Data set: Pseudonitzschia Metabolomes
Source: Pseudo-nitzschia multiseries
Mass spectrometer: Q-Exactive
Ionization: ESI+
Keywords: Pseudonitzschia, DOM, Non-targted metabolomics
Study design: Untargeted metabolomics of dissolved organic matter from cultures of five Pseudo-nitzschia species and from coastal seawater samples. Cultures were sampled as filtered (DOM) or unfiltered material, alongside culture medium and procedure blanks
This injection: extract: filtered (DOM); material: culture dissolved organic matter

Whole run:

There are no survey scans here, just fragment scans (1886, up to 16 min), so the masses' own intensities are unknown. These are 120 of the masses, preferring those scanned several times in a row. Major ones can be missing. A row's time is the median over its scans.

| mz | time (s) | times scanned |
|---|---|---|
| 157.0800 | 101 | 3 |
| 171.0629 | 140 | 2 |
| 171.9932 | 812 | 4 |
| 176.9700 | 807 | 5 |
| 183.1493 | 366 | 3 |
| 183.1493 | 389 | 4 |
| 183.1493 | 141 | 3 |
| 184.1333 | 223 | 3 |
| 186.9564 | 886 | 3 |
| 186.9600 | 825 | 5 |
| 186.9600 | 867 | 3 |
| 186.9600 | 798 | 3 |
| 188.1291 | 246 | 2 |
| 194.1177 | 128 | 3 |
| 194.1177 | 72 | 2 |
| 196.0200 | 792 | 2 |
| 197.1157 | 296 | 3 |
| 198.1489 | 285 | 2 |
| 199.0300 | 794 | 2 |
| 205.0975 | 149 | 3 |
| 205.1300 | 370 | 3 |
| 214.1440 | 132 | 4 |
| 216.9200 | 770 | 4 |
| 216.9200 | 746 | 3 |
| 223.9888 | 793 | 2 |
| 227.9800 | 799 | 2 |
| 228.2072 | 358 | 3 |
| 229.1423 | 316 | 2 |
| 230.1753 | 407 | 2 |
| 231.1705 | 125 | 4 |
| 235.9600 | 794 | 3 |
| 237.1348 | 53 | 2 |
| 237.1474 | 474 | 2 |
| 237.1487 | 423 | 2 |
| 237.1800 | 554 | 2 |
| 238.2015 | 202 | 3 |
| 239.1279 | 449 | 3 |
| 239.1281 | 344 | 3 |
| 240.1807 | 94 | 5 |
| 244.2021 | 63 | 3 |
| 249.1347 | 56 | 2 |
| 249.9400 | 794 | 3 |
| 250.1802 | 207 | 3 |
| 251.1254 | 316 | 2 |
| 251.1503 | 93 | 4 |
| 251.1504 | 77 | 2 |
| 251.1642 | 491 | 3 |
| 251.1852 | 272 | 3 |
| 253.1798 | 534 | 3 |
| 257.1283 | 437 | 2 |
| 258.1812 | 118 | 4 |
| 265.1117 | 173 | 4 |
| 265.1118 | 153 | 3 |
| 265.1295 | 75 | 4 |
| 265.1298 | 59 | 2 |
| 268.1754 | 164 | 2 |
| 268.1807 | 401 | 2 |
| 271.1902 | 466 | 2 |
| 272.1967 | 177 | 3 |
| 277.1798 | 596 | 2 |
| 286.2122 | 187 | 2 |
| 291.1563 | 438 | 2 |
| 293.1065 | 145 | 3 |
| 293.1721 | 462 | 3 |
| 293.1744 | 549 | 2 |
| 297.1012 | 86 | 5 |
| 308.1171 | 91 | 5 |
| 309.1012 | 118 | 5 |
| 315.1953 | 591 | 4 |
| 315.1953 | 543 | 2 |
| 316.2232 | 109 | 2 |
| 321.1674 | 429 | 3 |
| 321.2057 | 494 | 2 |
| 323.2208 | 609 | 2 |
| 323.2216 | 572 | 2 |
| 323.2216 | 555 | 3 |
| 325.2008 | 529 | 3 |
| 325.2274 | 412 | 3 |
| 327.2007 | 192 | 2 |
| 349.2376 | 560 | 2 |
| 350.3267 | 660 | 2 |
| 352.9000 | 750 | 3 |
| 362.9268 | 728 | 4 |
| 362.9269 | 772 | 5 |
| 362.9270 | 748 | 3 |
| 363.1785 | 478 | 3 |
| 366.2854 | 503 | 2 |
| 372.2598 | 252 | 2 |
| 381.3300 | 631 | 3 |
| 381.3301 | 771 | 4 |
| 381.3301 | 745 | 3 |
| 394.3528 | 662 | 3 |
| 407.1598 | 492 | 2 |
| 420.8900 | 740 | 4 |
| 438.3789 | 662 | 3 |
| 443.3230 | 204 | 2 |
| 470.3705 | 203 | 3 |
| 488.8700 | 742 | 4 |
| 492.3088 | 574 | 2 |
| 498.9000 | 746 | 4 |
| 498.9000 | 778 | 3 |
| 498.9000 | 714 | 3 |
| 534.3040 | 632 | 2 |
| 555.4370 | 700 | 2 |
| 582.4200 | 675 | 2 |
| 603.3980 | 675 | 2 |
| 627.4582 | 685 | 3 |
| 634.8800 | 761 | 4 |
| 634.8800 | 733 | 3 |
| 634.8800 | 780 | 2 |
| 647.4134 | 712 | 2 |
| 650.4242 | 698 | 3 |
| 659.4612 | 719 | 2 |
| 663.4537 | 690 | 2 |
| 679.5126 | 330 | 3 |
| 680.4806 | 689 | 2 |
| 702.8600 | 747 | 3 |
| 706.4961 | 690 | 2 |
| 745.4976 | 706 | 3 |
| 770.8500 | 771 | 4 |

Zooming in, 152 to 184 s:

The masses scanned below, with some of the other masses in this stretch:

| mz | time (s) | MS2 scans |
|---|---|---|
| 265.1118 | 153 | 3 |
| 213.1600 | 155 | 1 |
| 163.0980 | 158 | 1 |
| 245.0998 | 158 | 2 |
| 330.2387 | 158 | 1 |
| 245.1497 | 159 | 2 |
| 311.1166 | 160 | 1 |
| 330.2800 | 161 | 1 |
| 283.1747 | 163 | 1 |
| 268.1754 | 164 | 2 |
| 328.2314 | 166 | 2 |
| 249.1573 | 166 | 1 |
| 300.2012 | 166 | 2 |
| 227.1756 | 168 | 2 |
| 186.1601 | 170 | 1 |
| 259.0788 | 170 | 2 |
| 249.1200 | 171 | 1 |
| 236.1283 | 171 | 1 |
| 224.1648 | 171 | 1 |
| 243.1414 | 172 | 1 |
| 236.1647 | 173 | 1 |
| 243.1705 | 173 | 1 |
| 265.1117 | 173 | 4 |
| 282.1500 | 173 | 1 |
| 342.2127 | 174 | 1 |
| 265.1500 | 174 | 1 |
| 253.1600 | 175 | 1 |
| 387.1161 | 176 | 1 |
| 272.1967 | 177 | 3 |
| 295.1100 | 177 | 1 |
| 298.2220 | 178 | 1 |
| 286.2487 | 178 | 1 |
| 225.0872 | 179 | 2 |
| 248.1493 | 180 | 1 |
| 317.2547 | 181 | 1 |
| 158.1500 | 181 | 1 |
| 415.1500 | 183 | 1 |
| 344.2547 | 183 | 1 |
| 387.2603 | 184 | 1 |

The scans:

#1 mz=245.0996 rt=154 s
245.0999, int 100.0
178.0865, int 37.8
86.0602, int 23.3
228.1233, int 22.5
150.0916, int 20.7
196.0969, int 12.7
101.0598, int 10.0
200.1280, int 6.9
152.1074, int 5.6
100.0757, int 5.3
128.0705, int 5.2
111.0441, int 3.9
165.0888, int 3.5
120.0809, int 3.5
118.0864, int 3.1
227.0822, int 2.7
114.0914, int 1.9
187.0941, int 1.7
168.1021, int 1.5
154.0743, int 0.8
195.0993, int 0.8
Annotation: The ion is C9H18NaO6+. Another ion of the same compound would help confirm this. Much of the strong signal is not assigned to this ion.

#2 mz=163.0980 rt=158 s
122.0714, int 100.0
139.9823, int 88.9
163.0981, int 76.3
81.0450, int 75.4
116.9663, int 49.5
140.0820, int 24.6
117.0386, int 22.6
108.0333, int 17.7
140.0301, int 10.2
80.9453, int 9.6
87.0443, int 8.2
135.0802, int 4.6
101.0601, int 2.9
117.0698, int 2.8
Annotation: Ion formula probably C8H11N4+.

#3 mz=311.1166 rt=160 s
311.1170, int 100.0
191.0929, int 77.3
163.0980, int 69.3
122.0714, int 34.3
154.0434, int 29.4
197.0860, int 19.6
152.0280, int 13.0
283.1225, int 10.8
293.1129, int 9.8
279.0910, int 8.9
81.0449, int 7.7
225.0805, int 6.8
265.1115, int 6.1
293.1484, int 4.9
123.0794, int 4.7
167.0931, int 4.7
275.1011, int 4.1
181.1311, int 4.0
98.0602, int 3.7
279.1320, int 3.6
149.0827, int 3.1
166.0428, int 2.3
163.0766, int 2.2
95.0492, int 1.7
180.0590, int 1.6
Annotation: Losses from the precursor: CO to 283.1225, CH4O to 279.0910. By mass alone: 167.0931 C7H11N4O+, 163.0980 C8H11N4+, 122.0714 C6H8N3+, 81.0449 C4H5N2+. Tentative formulas, best first: C13H19N4O3S+ 0.19. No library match.

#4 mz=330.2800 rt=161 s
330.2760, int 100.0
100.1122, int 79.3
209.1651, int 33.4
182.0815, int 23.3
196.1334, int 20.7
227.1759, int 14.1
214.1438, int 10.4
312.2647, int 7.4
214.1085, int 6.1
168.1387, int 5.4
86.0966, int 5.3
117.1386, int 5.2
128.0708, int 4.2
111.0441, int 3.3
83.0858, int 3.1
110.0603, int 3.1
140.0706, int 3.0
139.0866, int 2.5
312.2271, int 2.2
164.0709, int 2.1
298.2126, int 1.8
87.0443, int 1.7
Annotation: By mass alone: 168.1387 C10H18NO+, 128.0708 C6H10NO2+, 117.1386 C6H17N2+, 100.1122 C6H14N+, 86.0966 C5H12N+. No formula scored well. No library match.

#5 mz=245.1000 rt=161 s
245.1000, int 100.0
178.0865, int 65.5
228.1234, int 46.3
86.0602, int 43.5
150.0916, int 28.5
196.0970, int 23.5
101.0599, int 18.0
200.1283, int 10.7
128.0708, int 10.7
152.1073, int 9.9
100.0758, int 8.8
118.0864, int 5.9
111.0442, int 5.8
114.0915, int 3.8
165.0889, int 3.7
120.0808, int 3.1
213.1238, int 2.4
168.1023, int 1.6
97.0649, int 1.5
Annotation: The ion is C9H18NaO6+. Another ion of the same compound would help confirm this. Much of the strong signal is not assigned to this ion.

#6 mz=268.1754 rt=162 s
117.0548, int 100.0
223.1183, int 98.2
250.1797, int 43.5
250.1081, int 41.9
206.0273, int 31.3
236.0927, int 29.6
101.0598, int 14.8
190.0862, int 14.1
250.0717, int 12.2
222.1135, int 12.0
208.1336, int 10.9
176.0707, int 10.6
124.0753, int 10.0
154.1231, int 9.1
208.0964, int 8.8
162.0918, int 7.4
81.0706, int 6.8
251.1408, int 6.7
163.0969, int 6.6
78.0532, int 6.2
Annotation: C11H26NO6+; most likely C11H22O6 as [M+NH4]+. No structure assigned. Likely class: Carboxylic acids and derivatives. This scan alone may not settle the call.
Peaks:
- 81.0706 = C6H9+
- 101.0598 = C5H9O2+
- 117.0548 = C5H9O3+
- 154.1231 = C9H16NO+
- 163.0969 = C7H15O4+ (loss of C4H11NO2)
- 223.1183 = C9H19O6+ (loss of C2H7N)

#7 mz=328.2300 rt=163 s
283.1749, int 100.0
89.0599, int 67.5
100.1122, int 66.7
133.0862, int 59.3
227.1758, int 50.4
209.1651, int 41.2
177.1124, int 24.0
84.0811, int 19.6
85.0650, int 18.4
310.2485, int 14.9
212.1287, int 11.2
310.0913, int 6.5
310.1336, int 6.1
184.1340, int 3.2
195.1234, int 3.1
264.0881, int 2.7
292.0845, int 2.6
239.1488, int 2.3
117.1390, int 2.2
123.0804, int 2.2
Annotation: By mass alone: 100.1122 C6H14N+, 89.0599 C4H9O2+, 85.0650 C5H9O+, 84.0811 C5H10N+. Often a marker: 89.0599 (polyethylene glycol unit), 84.0811 (lysine or pipecolate immonium); isomers are possible. No formula scored well. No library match.

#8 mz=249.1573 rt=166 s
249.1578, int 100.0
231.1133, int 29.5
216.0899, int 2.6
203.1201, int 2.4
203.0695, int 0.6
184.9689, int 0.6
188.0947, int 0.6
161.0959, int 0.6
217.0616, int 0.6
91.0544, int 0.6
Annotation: The ion is C12H22N2NaO2+. Another ion of the same compound would help confirm this.

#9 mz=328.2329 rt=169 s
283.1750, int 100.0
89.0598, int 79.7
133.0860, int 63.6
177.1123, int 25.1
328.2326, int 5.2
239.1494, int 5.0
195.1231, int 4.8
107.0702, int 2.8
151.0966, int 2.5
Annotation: [M+NH4]+ of C14H30O7; best candidate, uncertain: CCOCCOCCOCCOCCOCCOCCO. Likely class: Organooxygen compounds.
Peaks:
- 89.0598 = C4H9O2+
- 133.0860 = C6H13O3+
- 177.1123 = C8H17O4+
- 195.1231 = C8H19O5+ (loss of C6H15NO2)
- 239.1494 = C10H23O6+ (loss of C4H11NO)
- 283.1750 = C12H27O7+ (loss of C2H7N)
- 328.2326 = precursor
Structure candidates for C14H30O7 [M+NH4]+, most likely first:
- 0.63 CCOCCOCCOCCOCCOCCOCCO
- 0.37 something else

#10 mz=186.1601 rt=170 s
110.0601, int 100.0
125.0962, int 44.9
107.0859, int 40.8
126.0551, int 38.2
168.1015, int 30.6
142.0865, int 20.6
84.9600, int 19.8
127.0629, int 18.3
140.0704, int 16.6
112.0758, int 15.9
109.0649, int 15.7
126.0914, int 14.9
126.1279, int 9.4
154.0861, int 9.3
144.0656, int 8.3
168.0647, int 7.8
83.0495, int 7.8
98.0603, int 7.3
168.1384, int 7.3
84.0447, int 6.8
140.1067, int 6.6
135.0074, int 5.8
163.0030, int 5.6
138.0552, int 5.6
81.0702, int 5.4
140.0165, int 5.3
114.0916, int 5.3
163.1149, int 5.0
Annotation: By mass alone: 126.1279 C8H16N+, 126.0914 C7H12NO+, 125.0962 C8H13O+, 114.0916 C6H12NO+, 112.0758 C6H10NO+, 98.0603 C5H8NO+, 84.0447 C4H6NO+, 83.0495 C5H7O+, 81.0702 C6H9+. No formula scored well. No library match.

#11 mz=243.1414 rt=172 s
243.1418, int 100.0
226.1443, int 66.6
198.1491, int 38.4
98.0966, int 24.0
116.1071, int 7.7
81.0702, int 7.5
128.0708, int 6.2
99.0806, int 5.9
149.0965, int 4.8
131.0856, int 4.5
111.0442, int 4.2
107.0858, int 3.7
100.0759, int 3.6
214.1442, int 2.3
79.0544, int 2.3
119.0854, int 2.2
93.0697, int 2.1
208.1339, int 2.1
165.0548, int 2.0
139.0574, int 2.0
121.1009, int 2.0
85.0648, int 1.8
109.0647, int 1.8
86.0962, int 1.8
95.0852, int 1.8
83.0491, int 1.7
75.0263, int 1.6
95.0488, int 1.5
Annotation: By mass alone: 116.1071 C6H14NO+, 111.0442 C6H7O2+, 107.0858 C8H11+, 100.0759 C5H10NO+, 99.0806 C6H11O+, 81.0702 C6H9+. No formula scored well. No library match.

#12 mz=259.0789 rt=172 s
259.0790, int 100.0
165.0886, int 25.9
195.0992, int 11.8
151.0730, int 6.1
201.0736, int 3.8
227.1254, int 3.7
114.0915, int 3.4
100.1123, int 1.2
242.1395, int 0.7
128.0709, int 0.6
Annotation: C9H16NaO7+; most likely C9H16O7 as [M+Na]+. No structure assigned. Another ion of the same compound would help confirm this.
Peaks:
- 151.0730 = C7H12NaO2+ (loss of C2H4O5)
- 201.0736 = C7H14NaO5+ (loss of C2H2O2)
- 259.0790 = precursor

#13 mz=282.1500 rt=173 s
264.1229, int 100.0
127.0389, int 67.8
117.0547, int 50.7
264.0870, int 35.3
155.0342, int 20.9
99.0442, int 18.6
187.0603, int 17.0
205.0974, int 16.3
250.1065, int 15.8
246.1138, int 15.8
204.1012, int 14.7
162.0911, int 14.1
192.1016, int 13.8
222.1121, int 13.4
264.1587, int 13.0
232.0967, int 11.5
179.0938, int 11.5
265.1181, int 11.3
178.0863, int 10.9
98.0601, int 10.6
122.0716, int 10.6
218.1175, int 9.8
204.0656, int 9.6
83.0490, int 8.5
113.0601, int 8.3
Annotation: By mass alone: 122.0716 C6H8N3+, 117.0547 C5H9O3+, 99.0442 C5H7O2+, 98.0601 C5H8NO+, 83.0490 C5H7O+. No formula scored well. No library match.

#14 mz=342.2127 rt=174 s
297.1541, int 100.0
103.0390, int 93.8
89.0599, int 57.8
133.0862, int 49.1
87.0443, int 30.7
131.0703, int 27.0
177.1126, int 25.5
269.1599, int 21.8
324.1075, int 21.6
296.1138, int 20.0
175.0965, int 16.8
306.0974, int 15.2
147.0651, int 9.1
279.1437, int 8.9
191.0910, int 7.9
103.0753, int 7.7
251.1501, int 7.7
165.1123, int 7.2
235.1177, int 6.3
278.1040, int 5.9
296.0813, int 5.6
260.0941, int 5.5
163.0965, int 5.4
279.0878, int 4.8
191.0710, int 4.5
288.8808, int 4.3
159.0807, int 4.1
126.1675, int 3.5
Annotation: [M+NH4]+ of C14H28O8; a weak lead is CCOC(=O)COCCOCCOCCOCCOCCO or something close to it.
Peaks:
- 87.0443 = C4H7O2+
- 89.0599 = C4H9O2+
- 103.0390 = C4H7O3+
- 103.0753 = C5H11O2+
- 131.0703 = C6H11O3+
- 133.0862 = C6H13O3+
- 147.0651 = C6H11O4+
- 159.0807 = C11H11O+
- 163.0965 = C7H15O4+ (loss of C7H17NO4)
- 165.1123 = C7H17O4+ (loss of C7H15NO4)
- 175.0965 = C8H15O4+
- 177.1126 = C8H17O4+ (loss of C6H15NO4)
- 251.1501 = C11H23O6+ (loss of C3H9NO2)
- 269.1599 = C11H25O7+ (loss of C3H7NO)
- 279.1437 = C12H23O7+
- 297.1541 = C12H25O8+ (loss of C2H7N)
Structure candidates for C14H28O8 [M+NH4]+, most likely first:
- 0.42 CCOC(=O)COCCOCCOCCOCCOCCO
- 0.58 something else

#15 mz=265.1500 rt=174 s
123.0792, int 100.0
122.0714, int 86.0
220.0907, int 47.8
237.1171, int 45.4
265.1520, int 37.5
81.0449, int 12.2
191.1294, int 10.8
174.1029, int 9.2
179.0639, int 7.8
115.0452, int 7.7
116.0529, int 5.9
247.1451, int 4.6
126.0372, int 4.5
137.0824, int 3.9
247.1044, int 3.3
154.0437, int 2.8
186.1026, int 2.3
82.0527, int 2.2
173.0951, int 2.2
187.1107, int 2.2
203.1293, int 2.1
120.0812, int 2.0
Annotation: By mass alone: 174.1029 C10H12N3+, 122.0714 C6H8N3+, 81.0449 C4H5N2+. No formula scored well. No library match.

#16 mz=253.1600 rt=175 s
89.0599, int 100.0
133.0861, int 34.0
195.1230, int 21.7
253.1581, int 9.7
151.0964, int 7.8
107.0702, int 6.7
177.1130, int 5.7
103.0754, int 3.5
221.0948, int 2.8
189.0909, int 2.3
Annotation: By mass alone: 133.0861 C6H13O3+, 89.0599 C4H9O2+. Often a marker: 133.0861 (polyethylene glycol unit), 89.0599 (polyethylene glycol unit); isomers are possible. No formula scored well. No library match.

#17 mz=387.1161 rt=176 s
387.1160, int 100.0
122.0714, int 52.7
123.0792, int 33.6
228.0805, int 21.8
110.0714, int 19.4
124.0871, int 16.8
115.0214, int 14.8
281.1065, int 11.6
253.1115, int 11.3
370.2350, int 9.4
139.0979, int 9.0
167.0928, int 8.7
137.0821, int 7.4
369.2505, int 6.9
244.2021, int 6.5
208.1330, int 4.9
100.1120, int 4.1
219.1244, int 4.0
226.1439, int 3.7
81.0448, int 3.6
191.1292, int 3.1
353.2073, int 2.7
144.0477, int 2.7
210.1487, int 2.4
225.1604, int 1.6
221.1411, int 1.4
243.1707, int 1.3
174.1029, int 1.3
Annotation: By mass alone: 167.0928 C7H11N4O+, 139.0979 C6H11N4+, 137.0821 C6H9N4+, 124.0871 C6H10N3+, 122.0714 C6H8N3+, 110.0714 C5H8N3+, 100.1120 C6H14N+, 81.0448 C4H5N2+. Often a marker: 110.0714 (histidine immonium); isomers are possible. No formula scored well. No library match.

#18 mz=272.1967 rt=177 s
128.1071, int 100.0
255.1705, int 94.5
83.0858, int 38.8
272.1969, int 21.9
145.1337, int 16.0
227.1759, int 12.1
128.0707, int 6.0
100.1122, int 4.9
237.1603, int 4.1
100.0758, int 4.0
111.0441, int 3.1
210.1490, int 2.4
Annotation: The ion is C13H26N3O3+. Likely class: Carboxylic acids and derivatives.
Peaks:
- 83.0858 = C6H11+ (loss of C7H15N3O3)
- 100.1122 = C6H14N+ (loss of C7H12N2O3)
- 128.0707 = C6H10NO2+ (loss of C7H16N2O)
- 128.1071 = C7H14NO+ (loss of C6H12N2O2)
- 145.1337 = C7H17N2O+ (loss of C6H9NO2)
- 227.1759 = C12H23N2O2+ (loss of CH3NO)
- 237.1603 = C13H21N2O2+ (loss of H2O + NH3)
- 255.1705 = C13H23N2O3+ (loss of NH3)
- 272.1969 = precursor

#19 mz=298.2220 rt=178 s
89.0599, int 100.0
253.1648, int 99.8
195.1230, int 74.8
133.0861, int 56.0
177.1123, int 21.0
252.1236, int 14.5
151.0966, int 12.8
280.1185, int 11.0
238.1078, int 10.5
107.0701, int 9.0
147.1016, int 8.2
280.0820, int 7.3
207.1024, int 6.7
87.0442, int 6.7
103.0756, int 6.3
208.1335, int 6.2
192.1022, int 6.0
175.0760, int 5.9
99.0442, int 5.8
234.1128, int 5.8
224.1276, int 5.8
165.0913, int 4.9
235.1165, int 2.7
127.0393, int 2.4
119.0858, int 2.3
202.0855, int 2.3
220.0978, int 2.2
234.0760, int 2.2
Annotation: Ion formula probably C13H32NO6+.
Peaks:
- 87.0442 = C4H7O2+
- 89.0599 = C4H9O2+
- 99.0442 = C5H7O2+
- 103.0756 = C5H11O2+
- 107.0701 = C4H11O3+ (loss of C9H21NO3)
- 133.0861 = C6H13O3+
- 147.1016 = C7H15O3+
- 151.0966 = C6H15O4+ (loss of C7H17NO2)
- 195.1230 = C8H19O5+ (loss of C5H13NO)
- 253.1648 = C11H25O6+ (loss of C2H7N)

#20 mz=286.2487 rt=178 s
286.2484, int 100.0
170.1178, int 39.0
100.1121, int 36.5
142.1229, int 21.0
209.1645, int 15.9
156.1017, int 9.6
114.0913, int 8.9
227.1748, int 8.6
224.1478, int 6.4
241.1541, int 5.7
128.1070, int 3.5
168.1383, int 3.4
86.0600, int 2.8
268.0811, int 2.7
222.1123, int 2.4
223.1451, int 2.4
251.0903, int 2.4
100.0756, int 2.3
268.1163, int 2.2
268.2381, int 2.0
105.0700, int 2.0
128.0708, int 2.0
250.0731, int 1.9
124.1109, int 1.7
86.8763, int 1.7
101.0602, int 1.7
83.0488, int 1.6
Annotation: Ion formula probably C15H32N3O2+.
Peaks:
- 83.0488 = C5H7O+
- 86.0600 = C4H8NO+
- 100.0756 = C5H10NO+ (loss of C10H22N2O)
- 100.1121 = C6H14N+ (loss of C9H18N2O2)
- 101.0602 = C5H9O2+ (loss of C10H23N3)
- 105.0700 = C8H9+
- 114.0913 = C6H12NO+ (loss of C9H20N2O)
- 128.0708 = C6H10NO2+ (loss of C9H22N2)
- 128.1070 = C7H14NO+ (loss of C8H18N2O)
- 142.1229 = C8H16NO+ (loss of C7H16N2O)
- 156.1017 = C8H14NO2+ (loss of C7H18N2)
- 168.1383 = C10H18NO+ (loss of C5H14N2O)
- 170.1178 = C9H16NO2+ (loss of C6H16N2)
- 209.1645 = C12H21N2O+
- 227.1748 = C12H23N2O2+ (loss of C3H9N)
- 268.2381 = C15H30N3O+ (loss of H2O)
- 286.2484 = precursor

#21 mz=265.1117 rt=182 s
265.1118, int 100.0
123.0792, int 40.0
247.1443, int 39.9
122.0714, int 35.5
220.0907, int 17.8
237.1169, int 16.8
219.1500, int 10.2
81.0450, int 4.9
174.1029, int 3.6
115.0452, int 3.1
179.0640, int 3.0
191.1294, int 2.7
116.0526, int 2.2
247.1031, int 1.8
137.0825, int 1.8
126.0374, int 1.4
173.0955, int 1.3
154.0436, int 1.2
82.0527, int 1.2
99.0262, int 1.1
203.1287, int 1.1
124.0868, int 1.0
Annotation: Ion formula probably C12H17N4OS+.
Peaks:
- 81.0450 = C4H5N2+ (loss of C8H12N2OS)
- 116.0526 = C5H10NS+ (loss of C7H7N3O)
- 122.0714 = C6H8N3+ (loss of C6H9NOS)
- 123.0792 = C6H9N3+•
- 137.0825 = C6H9N4+ (loss of C6H8OS)
- 174.1029 = C10H12N3+ (loss of C2H5NOS)
- 179.0640 = C9H11N2S+ (loss of C3H6N2O)
- 191.1294 = C10H15N4+ (loss of C2H2OS)
- 220.0907 = C11H14N3S+ (loss of CH3NO)
- 237.1169 = C11H17N4S+ (loss of CO)
- 265.1118 = precursor

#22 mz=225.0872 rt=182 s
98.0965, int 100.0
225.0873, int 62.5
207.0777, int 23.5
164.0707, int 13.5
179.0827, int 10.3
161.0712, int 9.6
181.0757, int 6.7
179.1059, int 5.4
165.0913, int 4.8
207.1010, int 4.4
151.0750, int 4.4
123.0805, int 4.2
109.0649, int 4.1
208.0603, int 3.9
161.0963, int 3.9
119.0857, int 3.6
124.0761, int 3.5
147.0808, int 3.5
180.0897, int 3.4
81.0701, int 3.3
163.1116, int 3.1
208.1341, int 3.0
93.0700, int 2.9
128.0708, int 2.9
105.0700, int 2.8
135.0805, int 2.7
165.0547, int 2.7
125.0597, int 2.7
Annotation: C10H13N2O4+; most likely C10H12N2O4 as [M+H]+. No structure assigned.

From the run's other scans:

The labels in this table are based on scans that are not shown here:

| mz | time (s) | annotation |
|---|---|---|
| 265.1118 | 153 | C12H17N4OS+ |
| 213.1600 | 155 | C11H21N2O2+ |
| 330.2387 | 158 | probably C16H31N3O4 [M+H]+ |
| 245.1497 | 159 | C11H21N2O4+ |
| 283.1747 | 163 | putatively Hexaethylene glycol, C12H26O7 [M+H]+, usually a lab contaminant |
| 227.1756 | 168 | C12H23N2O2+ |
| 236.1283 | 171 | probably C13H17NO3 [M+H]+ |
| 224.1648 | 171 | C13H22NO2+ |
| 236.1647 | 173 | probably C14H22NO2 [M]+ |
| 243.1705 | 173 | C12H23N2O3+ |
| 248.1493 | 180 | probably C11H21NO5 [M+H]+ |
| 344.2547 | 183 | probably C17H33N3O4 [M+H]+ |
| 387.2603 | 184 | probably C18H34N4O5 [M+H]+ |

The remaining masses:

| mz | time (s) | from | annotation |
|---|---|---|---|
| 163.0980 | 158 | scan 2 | tentatively C8H11N4+ |
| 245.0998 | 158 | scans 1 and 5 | probably C9H18NaO6+ (the spectrum may be mixed) |
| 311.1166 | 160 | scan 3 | unlabelled |
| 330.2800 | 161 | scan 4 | unlabelled |
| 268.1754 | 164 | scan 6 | probably C11H22O6 [M+NH4]+ |
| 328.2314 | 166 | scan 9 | tentatively CCOCCOCCOCCOCCOCCOCCO, C14H30O7 [M+NH4]+, usually a lab contaminant |
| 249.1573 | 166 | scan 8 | probably C12H22N2NaO2+ |
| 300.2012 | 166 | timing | probably [M+NH4]+ of the molecule that gives 283.1747 (putatively Hexaethylene glycol), usually a lab contaminant |
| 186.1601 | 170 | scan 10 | unlabelled |
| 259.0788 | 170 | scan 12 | probably C9H16O7 [M+Na]+ |
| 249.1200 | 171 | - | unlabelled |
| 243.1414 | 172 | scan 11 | unlabelled |
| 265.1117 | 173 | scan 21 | tentatively C12H17N4OS+ |
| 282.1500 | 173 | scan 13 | unlabelled |
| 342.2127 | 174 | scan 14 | tentatively CCOC(=O)COCCOCCOCCOCCOCCO or an isomer, C14H28O8 [M+NH4]+, usually a lab contaminant |
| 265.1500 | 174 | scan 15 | unlabelled |
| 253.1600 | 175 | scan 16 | unlabelled |
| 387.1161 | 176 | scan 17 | unlabelled |
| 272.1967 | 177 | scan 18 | C13H26N3O3+ |
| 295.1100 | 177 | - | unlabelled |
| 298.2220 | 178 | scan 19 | tentatively C13H32NO6+ |
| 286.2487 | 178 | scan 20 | tentatively C15H32N3O2+ |
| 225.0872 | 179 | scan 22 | probably C10H12N2O4 [M+H]+ |
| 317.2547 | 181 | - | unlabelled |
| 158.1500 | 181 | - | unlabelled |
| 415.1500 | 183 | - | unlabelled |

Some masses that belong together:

- At 163 s, 2 masses probably come from one molecule, putatively Hexaethylene glycol (C12H26O7), usually a lab contaminant: 283.1747 [M+H]+ and 300.2012 [M+NH4]+.